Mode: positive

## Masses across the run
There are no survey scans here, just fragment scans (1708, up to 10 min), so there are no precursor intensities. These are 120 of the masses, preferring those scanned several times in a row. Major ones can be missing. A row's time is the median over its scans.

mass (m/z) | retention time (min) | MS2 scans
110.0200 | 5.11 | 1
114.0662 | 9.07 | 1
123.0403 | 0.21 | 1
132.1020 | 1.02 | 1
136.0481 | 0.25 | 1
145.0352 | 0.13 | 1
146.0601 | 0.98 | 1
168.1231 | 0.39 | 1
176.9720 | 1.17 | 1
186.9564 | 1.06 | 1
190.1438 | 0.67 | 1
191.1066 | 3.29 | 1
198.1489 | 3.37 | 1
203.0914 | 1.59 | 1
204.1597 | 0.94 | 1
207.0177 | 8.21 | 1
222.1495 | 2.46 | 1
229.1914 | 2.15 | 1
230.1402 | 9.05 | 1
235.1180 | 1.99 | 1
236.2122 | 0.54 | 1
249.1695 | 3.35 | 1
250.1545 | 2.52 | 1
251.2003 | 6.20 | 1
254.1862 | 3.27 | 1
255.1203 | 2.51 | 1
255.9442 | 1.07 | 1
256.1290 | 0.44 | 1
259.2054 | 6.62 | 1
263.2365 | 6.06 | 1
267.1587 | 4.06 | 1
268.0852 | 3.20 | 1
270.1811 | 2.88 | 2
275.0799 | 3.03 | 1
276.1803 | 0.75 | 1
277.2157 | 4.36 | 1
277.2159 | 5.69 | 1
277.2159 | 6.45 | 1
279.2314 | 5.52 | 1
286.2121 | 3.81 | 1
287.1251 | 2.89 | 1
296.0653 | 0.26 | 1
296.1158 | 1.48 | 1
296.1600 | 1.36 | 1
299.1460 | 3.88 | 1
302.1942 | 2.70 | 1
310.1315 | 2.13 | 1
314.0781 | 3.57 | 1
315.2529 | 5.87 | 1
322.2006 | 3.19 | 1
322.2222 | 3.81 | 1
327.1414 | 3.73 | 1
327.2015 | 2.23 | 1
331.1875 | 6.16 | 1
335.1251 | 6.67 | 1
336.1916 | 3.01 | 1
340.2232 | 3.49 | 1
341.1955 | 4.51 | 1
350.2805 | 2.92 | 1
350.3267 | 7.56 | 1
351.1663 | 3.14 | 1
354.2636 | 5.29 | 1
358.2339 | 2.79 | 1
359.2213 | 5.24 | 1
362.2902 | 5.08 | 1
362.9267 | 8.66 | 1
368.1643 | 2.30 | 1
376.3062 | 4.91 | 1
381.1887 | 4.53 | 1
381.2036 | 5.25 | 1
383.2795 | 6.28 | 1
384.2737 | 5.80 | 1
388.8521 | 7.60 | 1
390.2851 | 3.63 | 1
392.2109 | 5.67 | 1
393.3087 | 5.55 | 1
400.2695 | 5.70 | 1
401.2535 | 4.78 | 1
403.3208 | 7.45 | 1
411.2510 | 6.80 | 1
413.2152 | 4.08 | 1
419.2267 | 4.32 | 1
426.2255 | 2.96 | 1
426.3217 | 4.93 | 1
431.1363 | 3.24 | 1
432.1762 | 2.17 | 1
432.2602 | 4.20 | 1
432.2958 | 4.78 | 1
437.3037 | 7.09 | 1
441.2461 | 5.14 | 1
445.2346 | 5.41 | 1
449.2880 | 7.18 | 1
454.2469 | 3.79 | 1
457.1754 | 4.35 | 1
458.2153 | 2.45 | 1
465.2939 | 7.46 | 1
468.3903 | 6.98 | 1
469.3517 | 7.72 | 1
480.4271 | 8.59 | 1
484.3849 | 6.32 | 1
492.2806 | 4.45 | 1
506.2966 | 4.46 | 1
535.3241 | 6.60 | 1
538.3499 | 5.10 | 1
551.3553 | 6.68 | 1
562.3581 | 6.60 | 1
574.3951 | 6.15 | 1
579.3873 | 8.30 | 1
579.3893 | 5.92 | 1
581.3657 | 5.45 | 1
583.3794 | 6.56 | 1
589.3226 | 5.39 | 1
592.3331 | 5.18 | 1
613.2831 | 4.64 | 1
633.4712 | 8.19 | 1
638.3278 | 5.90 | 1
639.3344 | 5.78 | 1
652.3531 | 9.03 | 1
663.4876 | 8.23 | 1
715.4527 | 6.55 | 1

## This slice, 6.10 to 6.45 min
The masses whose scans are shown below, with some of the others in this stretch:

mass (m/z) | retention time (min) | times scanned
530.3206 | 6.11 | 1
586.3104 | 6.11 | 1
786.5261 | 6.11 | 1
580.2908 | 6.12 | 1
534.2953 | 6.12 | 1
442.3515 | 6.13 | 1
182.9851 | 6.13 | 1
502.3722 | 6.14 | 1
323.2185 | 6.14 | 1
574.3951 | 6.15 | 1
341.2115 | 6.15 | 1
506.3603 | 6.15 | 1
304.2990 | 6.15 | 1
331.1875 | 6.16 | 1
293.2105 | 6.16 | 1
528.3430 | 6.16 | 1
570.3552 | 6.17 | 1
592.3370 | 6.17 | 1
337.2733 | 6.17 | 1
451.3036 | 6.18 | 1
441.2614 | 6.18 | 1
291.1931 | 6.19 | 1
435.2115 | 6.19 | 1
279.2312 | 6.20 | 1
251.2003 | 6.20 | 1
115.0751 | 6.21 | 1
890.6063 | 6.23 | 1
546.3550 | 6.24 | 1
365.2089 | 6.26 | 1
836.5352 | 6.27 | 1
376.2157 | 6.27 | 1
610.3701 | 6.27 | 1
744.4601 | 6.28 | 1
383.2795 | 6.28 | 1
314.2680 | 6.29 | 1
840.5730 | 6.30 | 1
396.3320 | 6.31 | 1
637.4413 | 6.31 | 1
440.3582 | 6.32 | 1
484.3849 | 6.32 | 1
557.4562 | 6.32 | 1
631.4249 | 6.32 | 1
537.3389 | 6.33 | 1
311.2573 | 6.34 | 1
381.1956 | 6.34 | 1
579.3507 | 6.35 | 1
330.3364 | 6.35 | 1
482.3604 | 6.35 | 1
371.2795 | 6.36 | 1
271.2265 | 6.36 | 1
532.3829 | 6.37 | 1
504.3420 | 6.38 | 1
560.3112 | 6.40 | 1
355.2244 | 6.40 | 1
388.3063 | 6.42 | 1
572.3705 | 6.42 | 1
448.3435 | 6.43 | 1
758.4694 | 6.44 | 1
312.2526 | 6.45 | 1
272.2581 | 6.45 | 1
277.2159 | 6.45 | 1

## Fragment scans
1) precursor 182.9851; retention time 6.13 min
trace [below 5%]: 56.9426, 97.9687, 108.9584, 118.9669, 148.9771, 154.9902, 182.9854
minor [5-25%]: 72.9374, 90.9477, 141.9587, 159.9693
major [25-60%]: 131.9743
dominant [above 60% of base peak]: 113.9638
Likely inorganic or metal-containing ion. Confidence 0.80.

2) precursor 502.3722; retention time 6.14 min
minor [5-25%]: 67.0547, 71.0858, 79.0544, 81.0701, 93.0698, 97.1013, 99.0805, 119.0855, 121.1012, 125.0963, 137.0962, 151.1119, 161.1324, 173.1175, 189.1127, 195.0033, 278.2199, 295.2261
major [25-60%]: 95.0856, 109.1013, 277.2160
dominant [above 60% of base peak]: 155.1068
Small ions: 173.1175 C9H17O3+, 161.1324 C12H17+, 155.1068 C9H15O2+, 151.1119 C10H15O+, 125.0963 C8H13O+, 121.1012 C9H13+, 119.0855 C9H11+, 109.1013 C8H13+, 99.0805 C6H11O+, 97.1013 C7H13+, 95.0856 C7H11+, 93.0698 C7H9+, 81.0701 C6H9+, 79.0544 C6H7+, 71.0858 C5H11+, 67.0547 C5H7+.

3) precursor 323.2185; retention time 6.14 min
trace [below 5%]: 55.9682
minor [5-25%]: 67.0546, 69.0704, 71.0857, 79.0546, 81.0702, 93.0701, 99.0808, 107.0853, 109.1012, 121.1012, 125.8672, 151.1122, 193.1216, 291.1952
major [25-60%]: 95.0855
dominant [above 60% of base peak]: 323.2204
Best ion formula, uncertain: C17H32NaO4+. Another ion of the same compound would help confirm this. Confidence 0.65.
Annotated peaks:
- 67.0546 C5H7+
- 69.0704 C5H9+
- 71.0857 C5H11+
- 79.0546 C6H7+
- 81.0702 C6H9+
- 93.0701 C7H9+
- 95.0855 C7H11+
- 99.0808 C6H11O+
- 107.0853 C8H11+
- 109.1012 C8H13+
- 121.1012 C9H13+
- 151.1122 C10H15O+
- 323.2204 C17H32NaO4+ (precursor)

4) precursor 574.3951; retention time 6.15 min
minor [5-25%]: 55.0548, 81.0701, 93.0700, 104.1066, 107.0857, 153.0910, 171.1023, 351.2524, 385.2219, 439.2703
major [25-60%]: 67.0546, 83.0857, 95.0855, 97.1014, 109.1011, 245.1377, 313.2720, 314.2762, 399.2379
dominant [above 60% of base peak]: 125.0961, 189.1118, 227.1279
Small ions: 171.1023 C9H15O3+, 109.1011 C8H13+, 107.0857 C8H11+, 104.1066 C5H14NO+, 97.1014 C7H13+, 95.0855 C7H11+, 93.0700 C7H9+, 83.0857 C6H11+, 81.0701 C6H9+, 67.0546 C5H7+, 55.0548 C4H7+. Often a marker: 104.1066 (choline); isomers are possible.

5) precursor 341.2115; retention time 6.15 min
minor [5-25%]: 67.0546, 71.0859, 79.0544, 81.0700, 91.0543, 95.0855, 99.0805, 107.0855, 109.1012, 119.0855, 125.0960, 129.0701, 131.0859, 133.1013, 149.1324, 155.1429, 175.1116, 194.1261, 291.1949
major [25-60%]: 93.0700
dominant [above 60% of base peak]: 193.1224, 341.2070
Tentative formulas, best first: C22H29O3+, score 0.87. Under C22H29O3+: peaks explained: 291.1949 C18H27O3+, 193.1224 C12H17O2+, 175.1116 C12H15O+, 155.1429 C10H19O+, 149.1324 C11H17+, 133.1013 C10H13+, 131.0859 C10H11+, 129.0701 C10H9+, 125.0960 C8H13O+, 119.0855 C9H11+, 109.1012 C8H13+, 107.0855 C8H11+, 99.0805 C6H11O+, 95.0855 C7H11+, 93.0700 C7H9+, 91.0543 C7H7+, 81.0700 C6H9+, 79.0544 C6H7+, 71.0859 C5H11+, 67.0546 C5H7+.

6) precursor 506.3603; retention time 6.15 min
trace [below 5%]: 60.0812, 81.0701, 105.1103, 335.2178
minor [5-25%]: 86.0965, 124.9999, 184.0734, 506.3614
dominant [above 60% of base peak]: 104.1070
Probably LPC O-18:2, C26H52NO6P, as [M+H]+. Confidence 0.78.
Annotated peaks:
- 60.0812 C3H10N+
- 86.0965 C5H12N+
- 104.1070 C5H14NO+
- 124.9999 C2H6O4P+
- 184.0734 C5H15NO4P+
- 506.3614 C26H53NO6P+ (precursor)

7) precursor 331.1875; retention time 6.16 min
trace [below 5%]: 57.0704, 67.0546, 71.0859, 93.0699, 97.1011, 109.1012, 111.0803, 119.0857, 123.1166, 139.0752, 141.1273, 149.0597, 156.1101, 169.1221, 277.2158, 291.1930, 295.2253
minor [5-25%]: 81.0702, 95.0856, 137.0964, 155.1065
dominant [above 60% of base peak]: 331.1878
Best ion formula, uncertain: C18H28NaO4+. Confidence 0.77.
Annotated peaks:
- 57.0704 C4H9+
- 67.0546 C5H7+
- 71.0859 C5H11+
- 81.0702 C6H9+
- 93.0699 C7H9+
- 95.0856 C7H11+
- 97.1011 C7H13+
- 109.1012 C8H13+
- 111.0803 C7H11O+
- 119.0857 C9H11+
- 123.1166 C9H15+
- 137.0964 C9H13O+
- 139.0752 C8H11O2+
- 141.1273 C9H17O+
- 149.0597 C9H9O2+
- 155.1065 C9H15O2+
- 169.1221 C10H17O2+
- 331.1878 C18H28NaO4+ (precursor)

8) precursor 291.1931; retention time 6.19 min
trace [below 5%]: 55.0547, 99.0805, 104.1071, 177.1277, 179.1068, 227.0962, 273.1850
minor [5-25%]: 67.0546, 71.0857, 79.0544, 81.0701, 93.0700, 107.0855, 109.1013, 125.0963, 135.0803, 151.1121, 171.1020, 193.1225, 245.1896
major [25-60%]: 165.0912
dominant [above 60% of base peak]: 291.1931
Small ions: 171.1020 C9H15O3+, 151.1121 C10H15O+, 125.0963 C8H13O+, 109.1013 C8H13+, 107.0855 C8H11+, 104.1071 C5H14NO+, 99.0805 C6H11O+, 93.0700 C7H9+, 81.0701 C6H9+, 79.0544 C6H7+, 71.0857 C5H11+, 67.0546 C5H7+, 55.0547 C4H7+.

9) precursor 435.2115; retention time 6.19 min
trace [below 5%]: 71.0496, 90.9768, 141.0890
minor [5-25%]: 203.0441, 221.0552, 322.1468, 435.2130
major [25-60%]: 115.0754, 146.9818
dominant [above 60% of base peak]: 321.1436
C18H37NaO8P+; most likely C18H37O8P as [M+Na]+. No structure assigned. Confidence 0.98.
Structure candidates for C18H37O8P [M+Na]+, most likely first:
- bis(2-butoxyethyl) 2-(4-oxobutoxy)ethyl phosphate, CCCCOCCOP(=O)(OCCOCCCC)OCCOCCCC=O: 11%
- CCCCOCCOP(=O)(OCCOCCCC)OCCOC(=O)CCC (in silico): 8%
- CCCCOCCOP(=O)(OCCOCCCC)OCCOC(=O)C(C)C (in silico): 3%
- something else: 78%
Annotated peaks:
- 115.0754 C6H11O2+
- 146.9818 C2H5NaO4P+
- 203.0441 C6H13NaO4P+
- 221.0552 C6H15NaO5P+
- 321.1436 C12H27NaO6P+
- 435.2130 C18H37NaO8P+ (precursor)

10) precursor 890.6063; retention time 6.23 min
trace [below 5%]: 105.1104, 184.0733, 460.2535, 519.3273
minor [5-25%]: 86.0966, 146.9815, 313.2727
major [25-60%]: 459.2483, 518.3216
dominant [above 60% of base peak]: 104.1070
Small ions: 104.1070 C5H14NO+, 86.0966 C5H12N+. Often a marker: 104.1070 (choline); isomers are possible.

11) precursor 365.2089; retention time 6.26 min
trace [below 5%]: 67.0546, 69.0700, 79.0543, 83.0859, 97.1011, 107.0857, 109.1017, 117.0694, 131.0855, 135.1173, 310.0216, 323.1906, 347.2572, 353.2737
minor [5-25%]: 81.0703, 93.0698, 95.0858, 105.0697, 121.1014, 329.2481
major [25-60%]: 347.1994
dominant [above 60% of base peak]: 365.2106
Tentative formulas, best first: C24H29O3+, score 0.61; C22H30NaO3+, score 0.14. Under C24H29O3+: assigned ions: 347.1994 C24H27O2+, 135.1173 C10H15+, 131.0855 C10H11+, 121.1014 C9H13+, 117.0694 C9H9+, 109.1017 C8H13+, 107.0857 C8H11+, 105.0697 C8H9+, 97.1011 C7H13+, 95.0858 C7H11+, 93.0698 C7H9+, 83.0859 C6H11+, 81.0703 C6H9+, 79.0543 C6H7+, 69.0700 C5H9+, 67.0546 C5H7+. Neutral losses: H2O to 347.1994.

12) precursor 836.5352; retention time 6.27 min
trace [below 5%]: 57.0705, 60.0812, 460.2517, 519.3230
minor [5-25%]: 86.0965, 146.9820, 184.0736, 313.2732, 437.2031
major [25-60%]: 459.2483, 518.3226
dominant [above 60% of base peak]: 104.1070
Small ions: 104.1070 C5H14NO+, 86.0965 C5H12N+. Often a marker: 104.1070 (choline); isomers are possible.

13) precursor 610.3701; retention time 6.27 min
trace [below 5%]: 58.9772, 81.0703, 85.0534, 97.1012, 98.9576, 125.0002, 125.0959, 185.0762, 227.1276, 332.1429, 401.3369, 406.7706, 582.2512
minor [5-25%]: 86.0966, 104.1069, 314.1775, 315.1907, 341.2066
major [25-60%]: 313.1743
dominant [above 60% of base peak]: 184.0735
Tentatively the lipid PC 21:1;O2 (C29H56NO10P, [M+H]+). Confidence 0.54.
Annotated peaks:
- 86.0966 C5H12N+
- 104.1069 C5H14NO+
- 184.0735 C5H15NO4P+

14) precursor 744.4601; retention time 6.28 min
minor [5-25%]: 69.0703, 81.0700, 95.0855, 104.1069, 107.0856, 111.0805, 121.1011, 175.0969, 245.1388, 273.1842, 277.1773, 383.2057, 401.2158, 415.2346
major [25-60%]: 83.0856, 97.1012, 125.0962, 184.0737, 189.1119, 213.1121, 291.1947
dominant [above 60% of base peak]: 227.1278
Small ions: 125.0962 C8H13O+, 121.1011 C9H13+, 107.0856 C8H11+, 104.1069 C5H14NO+, 97.1012 C7H13+, 95.0855 C7H11+, 83.0856 C6H11+, 81.0700 C6H9+, 69.0703 C5H9+.

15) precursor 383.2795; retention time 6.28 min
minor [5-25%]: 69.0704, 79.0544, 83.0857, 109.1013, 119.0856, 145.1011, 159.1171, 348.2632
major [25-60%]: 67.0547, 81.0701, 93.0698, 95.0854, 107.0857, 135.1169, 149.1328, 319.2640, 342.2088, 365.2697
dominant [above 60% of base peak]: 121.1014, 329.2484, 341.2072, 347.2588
Ion formula C22H39O5+; adduct and structure open. Confidence 1.00.
Annotated peaks:
- 67.0547 C5H7+
- 69.0704 C5H9+
- 79.0544 C6H7+
- 81.0701 C6H9+
- 83.0857 C6H11+
- 93.0698 C7H9+
- 95.0854 C7H11+
- 107.0857 C8H11+
- 109.1013 C8H13+
- 119.0856 C9H11+
- 121.1014 C9H13+
- 135.1169 C10H15+
- 145.1011 C11H13+
- 149.1328 C11H17+
- 159.1171 C12H15+
- 319.2640 C21H35O2+ loss of CH2O2 + H2O
- 329.2484 C22H33O2+ loss of 3 H2O
- 347.2588 C22H35O3+ loss of 2 H2O
- 365.2697 C22H37O4+ loss of H2O

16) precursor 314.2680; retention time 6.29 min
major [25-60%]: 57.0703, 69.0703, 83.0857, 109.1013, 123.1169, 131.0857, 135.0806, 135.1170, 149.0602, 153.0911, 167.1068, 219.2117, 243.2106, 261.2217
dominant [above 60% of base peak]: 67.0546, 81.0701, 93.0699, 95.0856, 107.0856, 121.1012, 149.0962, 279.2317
C18H36NO3+; most likely C18H32O3 as [M+NH4]+. No structure assigned. Confidence 0.99.
Annotated peaks:
- 57.0703 C4H9+
- 67.0546 C5H7+
- 69.0703 C5H9+
- 81.0701 C6H9+
- 83.0857 C6H11+
- 93.0699 C7H9+
- 95.0856 C7H11+
- 107.0856 C8H11+
- 109.1013 C8H13+
- 121.1012 C9H13+
- 123.1169 C9H15+
- 131.0857 C10H11+
- 135.0806 C9H11O+
- 135.1170 C10H15+
- 149.0962 C10H13O+
- 153.0911 C9H13O2+
- 167.1068 C10H15O2+
- 219.2117 C16H27+
- 243.2106 C18H27+
- 261.2217 C18H29O+ loss of 2 H2O + NH3
- 279.2317 C18H31O2+ loss of H2O + NH3

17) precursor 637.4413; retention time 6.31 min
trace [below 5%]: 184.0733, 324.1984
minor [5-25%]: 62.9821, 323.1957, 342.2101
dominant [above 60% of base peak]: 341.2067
Best ion formula, uncertain: C35H61N2O8+. Another ion of the same compound would help confirm this. Confidence 0.52.
Annotated peaks:
- 323.1957 C17H27N2O4+
- 341.2067 C17H29N2O5+

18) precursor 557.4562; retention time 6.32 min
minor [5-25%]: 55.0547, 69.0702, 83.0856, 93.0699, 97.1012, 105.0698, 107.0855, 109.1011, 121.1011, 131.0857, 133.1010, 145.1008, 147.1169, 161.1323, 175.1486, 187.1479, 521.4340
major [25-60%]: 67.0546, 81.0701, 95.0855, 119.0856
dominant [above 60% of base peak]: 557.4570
Ion formula C36H61O4+; adduct and structure open. Confidence 1.00.
Annotated peaks:
- 55.0547 C4H7+
- 67.0546 C5H7+
- 69.0702 C5H9+
- 81.0701 C6H9+
- 83.0856 C6H11+
- 93.0699 C7H9+
- 95.0855 C7H11+
- 97.1012 C7H13+
- 105.0698 C8H9+
- 107.0855 C8H11+
- 109.1011 C8H13+
- 119.0856 C9H11+
- 121.1011 C9H13+
- 131.0857 C10H11+
- 133.1010 C10H13+
- 145.1008 C11H13+
- 147.1169 C11H15+
- 161.1323 C12H17+
- 175.1486 C13H19+
- 187.1479 C14H19+
- 521.4340 C36H57O2+ loss of 2 H2O
- 557.4570 C36H61O4+ (precursor)

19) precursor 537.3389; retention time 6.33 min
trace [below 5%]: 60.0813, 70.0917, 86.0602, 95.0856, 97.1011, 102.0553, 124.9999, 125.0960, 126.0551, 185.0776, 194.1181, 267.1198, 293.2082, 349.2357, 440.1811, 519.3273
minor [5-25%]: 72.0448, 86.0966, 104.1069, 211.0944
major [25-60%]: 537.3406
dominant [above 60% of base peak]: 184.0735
Small ions: 104.1069 C5H14NO+, 86.0966 C5H12N+, 72.0448 C3H6NO+.

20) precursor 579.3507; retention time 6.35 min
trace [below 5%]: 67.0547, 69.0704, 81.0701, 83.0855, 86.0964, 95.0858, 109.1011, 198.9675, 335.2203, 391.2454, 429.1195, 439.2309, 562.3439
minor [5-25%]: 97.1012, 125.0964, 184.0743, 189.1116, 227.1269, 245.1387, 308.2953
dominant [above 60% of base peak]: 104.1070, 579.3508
Small ions: 125.0964 C8H13O+, 109.1011 C8H13+, 104.1070 C5H14NO+, 97.1012 C7H13+, 95.0858 C7H11+, 86.0964 C5H12N+, 83.0855 C6H11+, 67.0547 C5H7+. Often a marker: 104.1070 (choline); isomers are possible.

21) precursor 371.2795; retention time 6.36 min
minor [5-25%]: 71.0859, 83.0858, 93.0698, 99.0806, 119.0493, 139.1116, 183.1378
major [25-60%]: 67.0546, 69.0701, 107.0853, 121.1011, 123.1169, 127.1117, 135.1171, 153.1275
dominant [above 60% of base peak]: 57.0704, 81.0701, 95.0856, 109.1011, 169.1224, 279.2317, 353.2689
Tentatively the lipid MG 18:2;O (C21H38O5, [M+H]+). Confidence 0.62.
Annotated peaks:
- 57.0704 C4H9+
- 67.0546 C5H7+
- 69.0701 C5H9+
- 71.0859 C5H11+
- 81.0701 C6H9+
- 83.0858 C6H11+
- 93.0698 C7H9+
- 95.0856 C7H11+
- 99.0806 C6H11O+
- 107.0853 C8H11+
- 109.1011 C8H13+
- 119.0493 C8H7O+
- 121.1011 C9H13+
- 123.1169 C9H15+
- 127.1117 C8H15O+
- 135.1171 C10H15+
- 139.1116 C9H15O+
- 153.1275 C10H17O+
- 169.1224 C10H17O2+
- 183.1378 C11H19O2+
- 279.2317 C18H31O2+ loss of C3H8O3
- 353.2689 C21H37O4+ loss of H2O

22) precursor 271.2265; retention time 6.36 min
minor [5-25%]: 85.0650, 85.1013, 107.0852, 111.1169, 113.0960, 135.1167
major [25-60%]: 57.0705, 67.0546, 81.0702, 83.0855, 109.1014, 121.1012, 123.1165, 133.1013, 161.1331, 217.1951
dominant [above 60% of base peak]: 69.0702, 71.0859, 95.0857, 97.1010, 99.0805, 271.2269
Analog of FA 18:2;O; mass difference -26.0157, -C2H2. (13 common, 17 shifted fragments) Formula C16H30O3, [M+H]+. Suggests C2H2 fewer. The scaffold is a hypothesis.
Annotated peaks:
- 57.0705 C4H9+
- 67.0546 C5H7+
- 69.0702 C5H9+
- 71.0859 C5H11+
- 81.0702 C6H9+
- 83.0855 C6H11+
- 85.0650 C5H9O+
- 85.1013 C6H13+
- 95.0857 C7H11+
- 97.1010 C7H13+
- 99.0805 C6H11O+
- 107.0852 C8H11+
- 109.1014 C8H13+
- 111.1169 C8H15+
- 113.0960 C7H13O+
- 121.1012 C9H13+
- 123.1165 C9H15+
- 133.1013 C10H13+
- 135.1167 C10H15+
- 217.1951 C16H25+ loss of 3 H2O
- 271.2269 C16H31O3+ (precursor)

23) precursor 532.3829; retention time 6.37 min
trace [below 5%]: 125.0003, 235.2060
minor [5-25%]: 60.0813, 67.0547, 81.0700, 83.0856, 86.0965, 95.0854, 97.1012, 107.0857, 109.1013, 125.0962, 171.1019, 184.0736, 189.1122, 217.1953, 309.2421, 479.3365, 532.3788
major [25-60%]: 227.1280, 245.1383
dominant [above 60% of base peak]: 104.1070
Ion formula C28H54NO8+; adduct and structure open. Confidence 1.00.
Annotated peaks:
- 67.0547 C5H7+
- 81.0700 C6H9+
- 83.0856 C6H11+
- 95.0854 C7H11+
- 97.1012 C7H13+
- 107.0857 C8H11+
- 109.1013 C8H13+
- 125.0962 C8H13O+
- 171.1019 C9H15O3+
- 189.1122 C9H17O4+
- 217.1953 C16H25+
- 227.1280 C12H19O4+
- 235.2060 C16H27O+
- 245.1383 C12H21O5+
- 309.2421 C19H33O3+
- 479.3365 C28H47O6+ loss of 2 H2O + NH3
- 532.3788 C28H54NO8+ (precursor)

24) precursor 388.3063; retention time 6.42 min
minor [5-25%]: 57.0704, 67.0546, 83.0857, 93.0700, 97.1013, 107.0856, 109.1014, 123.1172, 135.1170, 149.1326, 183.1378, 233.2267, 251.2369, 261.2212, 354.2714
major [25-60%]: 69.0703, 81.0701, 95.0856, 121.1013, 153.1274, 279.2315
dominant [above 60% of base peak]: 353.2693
Elutes with scan 21, and together they fit one molecule, C21H38O5, as [M+H]+ there and [M+NH4]+ here. Probably MG 18:2;O, C21H38O5, as [M+NH4]+. Confidence 0.83.
Annotated peaks:
- 57.0704 C4H9+
- 67.0546 C5H7+
- 69.0703 C5H9+
- 81.0701 C6H9+
- 83.0857 C6H11+
- 93.0700 C7H9+
- 95.0856 C7H11+
- 97.1013 C7H13+
- 107.0856 C8H11+
- 109.1014 C8H13+
- 121.1013 C9H13+
- 123.1172 C9H15+
- 135.1170 C10H15+
- 149.1326 C11H17+
- 153.1274 C10H17O+
- 183.1378 C11H19O2+
- 251.2369 C17H31O+
- 261.2212 C18H29O+
- 279.2315 C18H31O2+
- 353.2693 C21H37O4+ loss of H2O + NH3

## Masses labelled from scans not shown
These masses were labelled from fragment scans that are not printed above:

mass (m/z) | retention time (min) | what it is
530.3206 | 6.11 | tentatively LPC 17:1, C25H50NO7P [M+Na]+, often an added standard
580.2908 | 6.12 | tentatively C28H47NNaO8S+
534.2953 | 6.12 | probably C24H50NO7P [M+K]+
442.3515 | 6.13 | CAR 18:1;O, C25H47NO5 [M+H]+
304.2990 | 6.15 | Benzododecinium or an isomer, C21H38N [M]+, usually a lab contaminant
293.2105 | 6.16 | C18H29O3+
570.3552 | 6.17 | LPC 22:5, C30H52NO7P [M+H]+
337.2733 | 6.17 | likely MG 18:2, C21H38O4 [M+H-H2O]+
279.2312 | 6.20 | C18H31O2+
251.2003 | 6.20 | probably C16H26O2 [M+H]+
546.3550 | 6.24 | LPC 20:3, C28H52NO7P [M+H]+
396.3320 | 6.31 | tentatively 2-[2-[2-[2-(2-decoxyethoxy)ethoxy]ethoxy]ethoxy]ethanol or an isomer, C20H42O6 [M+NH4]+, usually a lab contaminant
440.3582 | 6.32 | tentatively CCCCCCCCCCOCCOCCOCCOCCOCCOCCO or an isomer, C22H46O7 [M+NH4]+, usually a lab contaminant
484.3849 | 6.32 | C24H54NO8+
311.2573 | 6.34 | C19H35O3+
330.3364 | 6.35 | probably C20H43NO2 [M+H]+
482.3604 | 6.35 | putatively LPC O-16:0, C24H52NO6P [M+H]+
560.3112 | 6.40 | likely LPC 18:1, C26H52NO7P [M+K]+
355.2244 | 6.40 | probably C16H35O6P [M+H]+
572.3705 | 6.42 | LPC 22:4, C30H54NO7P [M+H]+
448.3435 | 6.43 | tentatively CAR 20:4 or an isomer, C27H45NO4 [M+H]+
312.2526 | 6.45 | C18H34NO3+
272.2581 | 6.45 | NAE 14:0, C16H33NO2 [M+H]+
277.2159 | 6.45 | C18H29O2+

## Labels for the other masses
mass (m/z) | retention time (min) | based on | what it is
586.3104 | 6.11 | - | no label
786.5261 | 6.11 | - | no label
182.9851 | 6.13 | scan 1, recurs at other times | probably an inorganic or metal-containing ion (perhaps background, or a peak's tail)
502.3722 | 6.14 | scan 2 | no label
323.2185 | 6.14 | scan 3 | tentatively C17H32NaO4+
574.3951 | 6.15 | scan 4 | no label
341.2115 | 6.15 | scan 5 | no label
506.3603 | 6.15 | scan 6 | likely LPC O-18:2, C26H52NO6P [M+H]+
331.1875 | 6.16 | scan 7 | tentatively C18H28NaO4+
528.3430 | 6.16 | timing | probably [M+Na]+ of the molecule that gives 506.3603 (likely LPC O-18:2)
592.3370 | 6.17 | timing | probably [M+Na]+ of the molecule that gives 570.3552 (LPC 22:5)
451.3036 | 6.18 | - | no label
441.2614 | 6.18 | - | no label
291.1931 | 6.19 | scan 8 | no label
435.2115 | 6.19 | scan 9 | probably C18H37O8P [M+Na]+
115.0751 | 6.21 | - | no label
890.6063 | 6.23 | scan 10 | no label
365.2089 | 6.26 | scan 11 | no label
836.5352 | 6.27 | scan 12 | no label
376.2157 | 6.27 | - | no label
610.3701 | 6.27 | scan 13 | tentatively PC 21:1;O2, C29H56NO10P [M+H]+
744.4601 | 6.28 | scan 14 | no label
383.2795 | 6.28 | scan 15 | C22H39O5+
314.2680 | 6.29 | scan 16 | probably C18H32O3 [M+NH4]+
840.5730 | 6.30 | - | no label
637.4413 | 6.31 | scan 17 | tentatively C35H61N2O8+
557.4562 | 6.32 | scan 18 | C36H61O4+
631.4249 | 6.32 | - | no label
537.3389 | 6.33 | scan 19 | no label
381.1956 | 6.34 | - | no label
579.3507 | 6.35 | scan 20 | no label
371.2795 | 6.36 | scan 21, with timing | probably [M+H]+ of the molecule that gives 388.3063 (likely MG 18:2;O)
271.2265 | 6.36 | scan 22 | probably C16H30O3 [M+H]+
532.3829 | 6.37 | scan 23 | C28H54NO8+
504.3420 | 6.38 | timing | probably [M+Na]+ of the molecule that gives 482.3604 (putatively LPC O-16:0)
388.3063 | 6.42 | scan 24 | likely MG 18:2;O, C21H38O5 [M+NH4]+
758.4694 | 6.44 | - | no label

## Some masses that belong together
- At 6.15 min, 2 masses probably come from one molecule, likely LPC O-18:2 (C26H52NO6P): 506.3603 [M+H]+ and 528.3430 [M+Na]+.
- At 6.17 min, 2 masses probably come from one molecule, LPC 22:5 (C30H52NO7P): 570.3552 [M+H]+ and 592.3370 [M+Na]+.
- At 6.35 min, 2 masses probably come from one molecule, putatively LPC O-16:0 (C24H52NO6P): 482.3604 [M+H]+ and 504.3420 [M+Na]+.
- At 6.42 min, 2 masses probably come from one molecule, likely MG 18:2;O (C21H38O5): 388.3063 [M+NH4]+ and 371.2795 [M+H]+.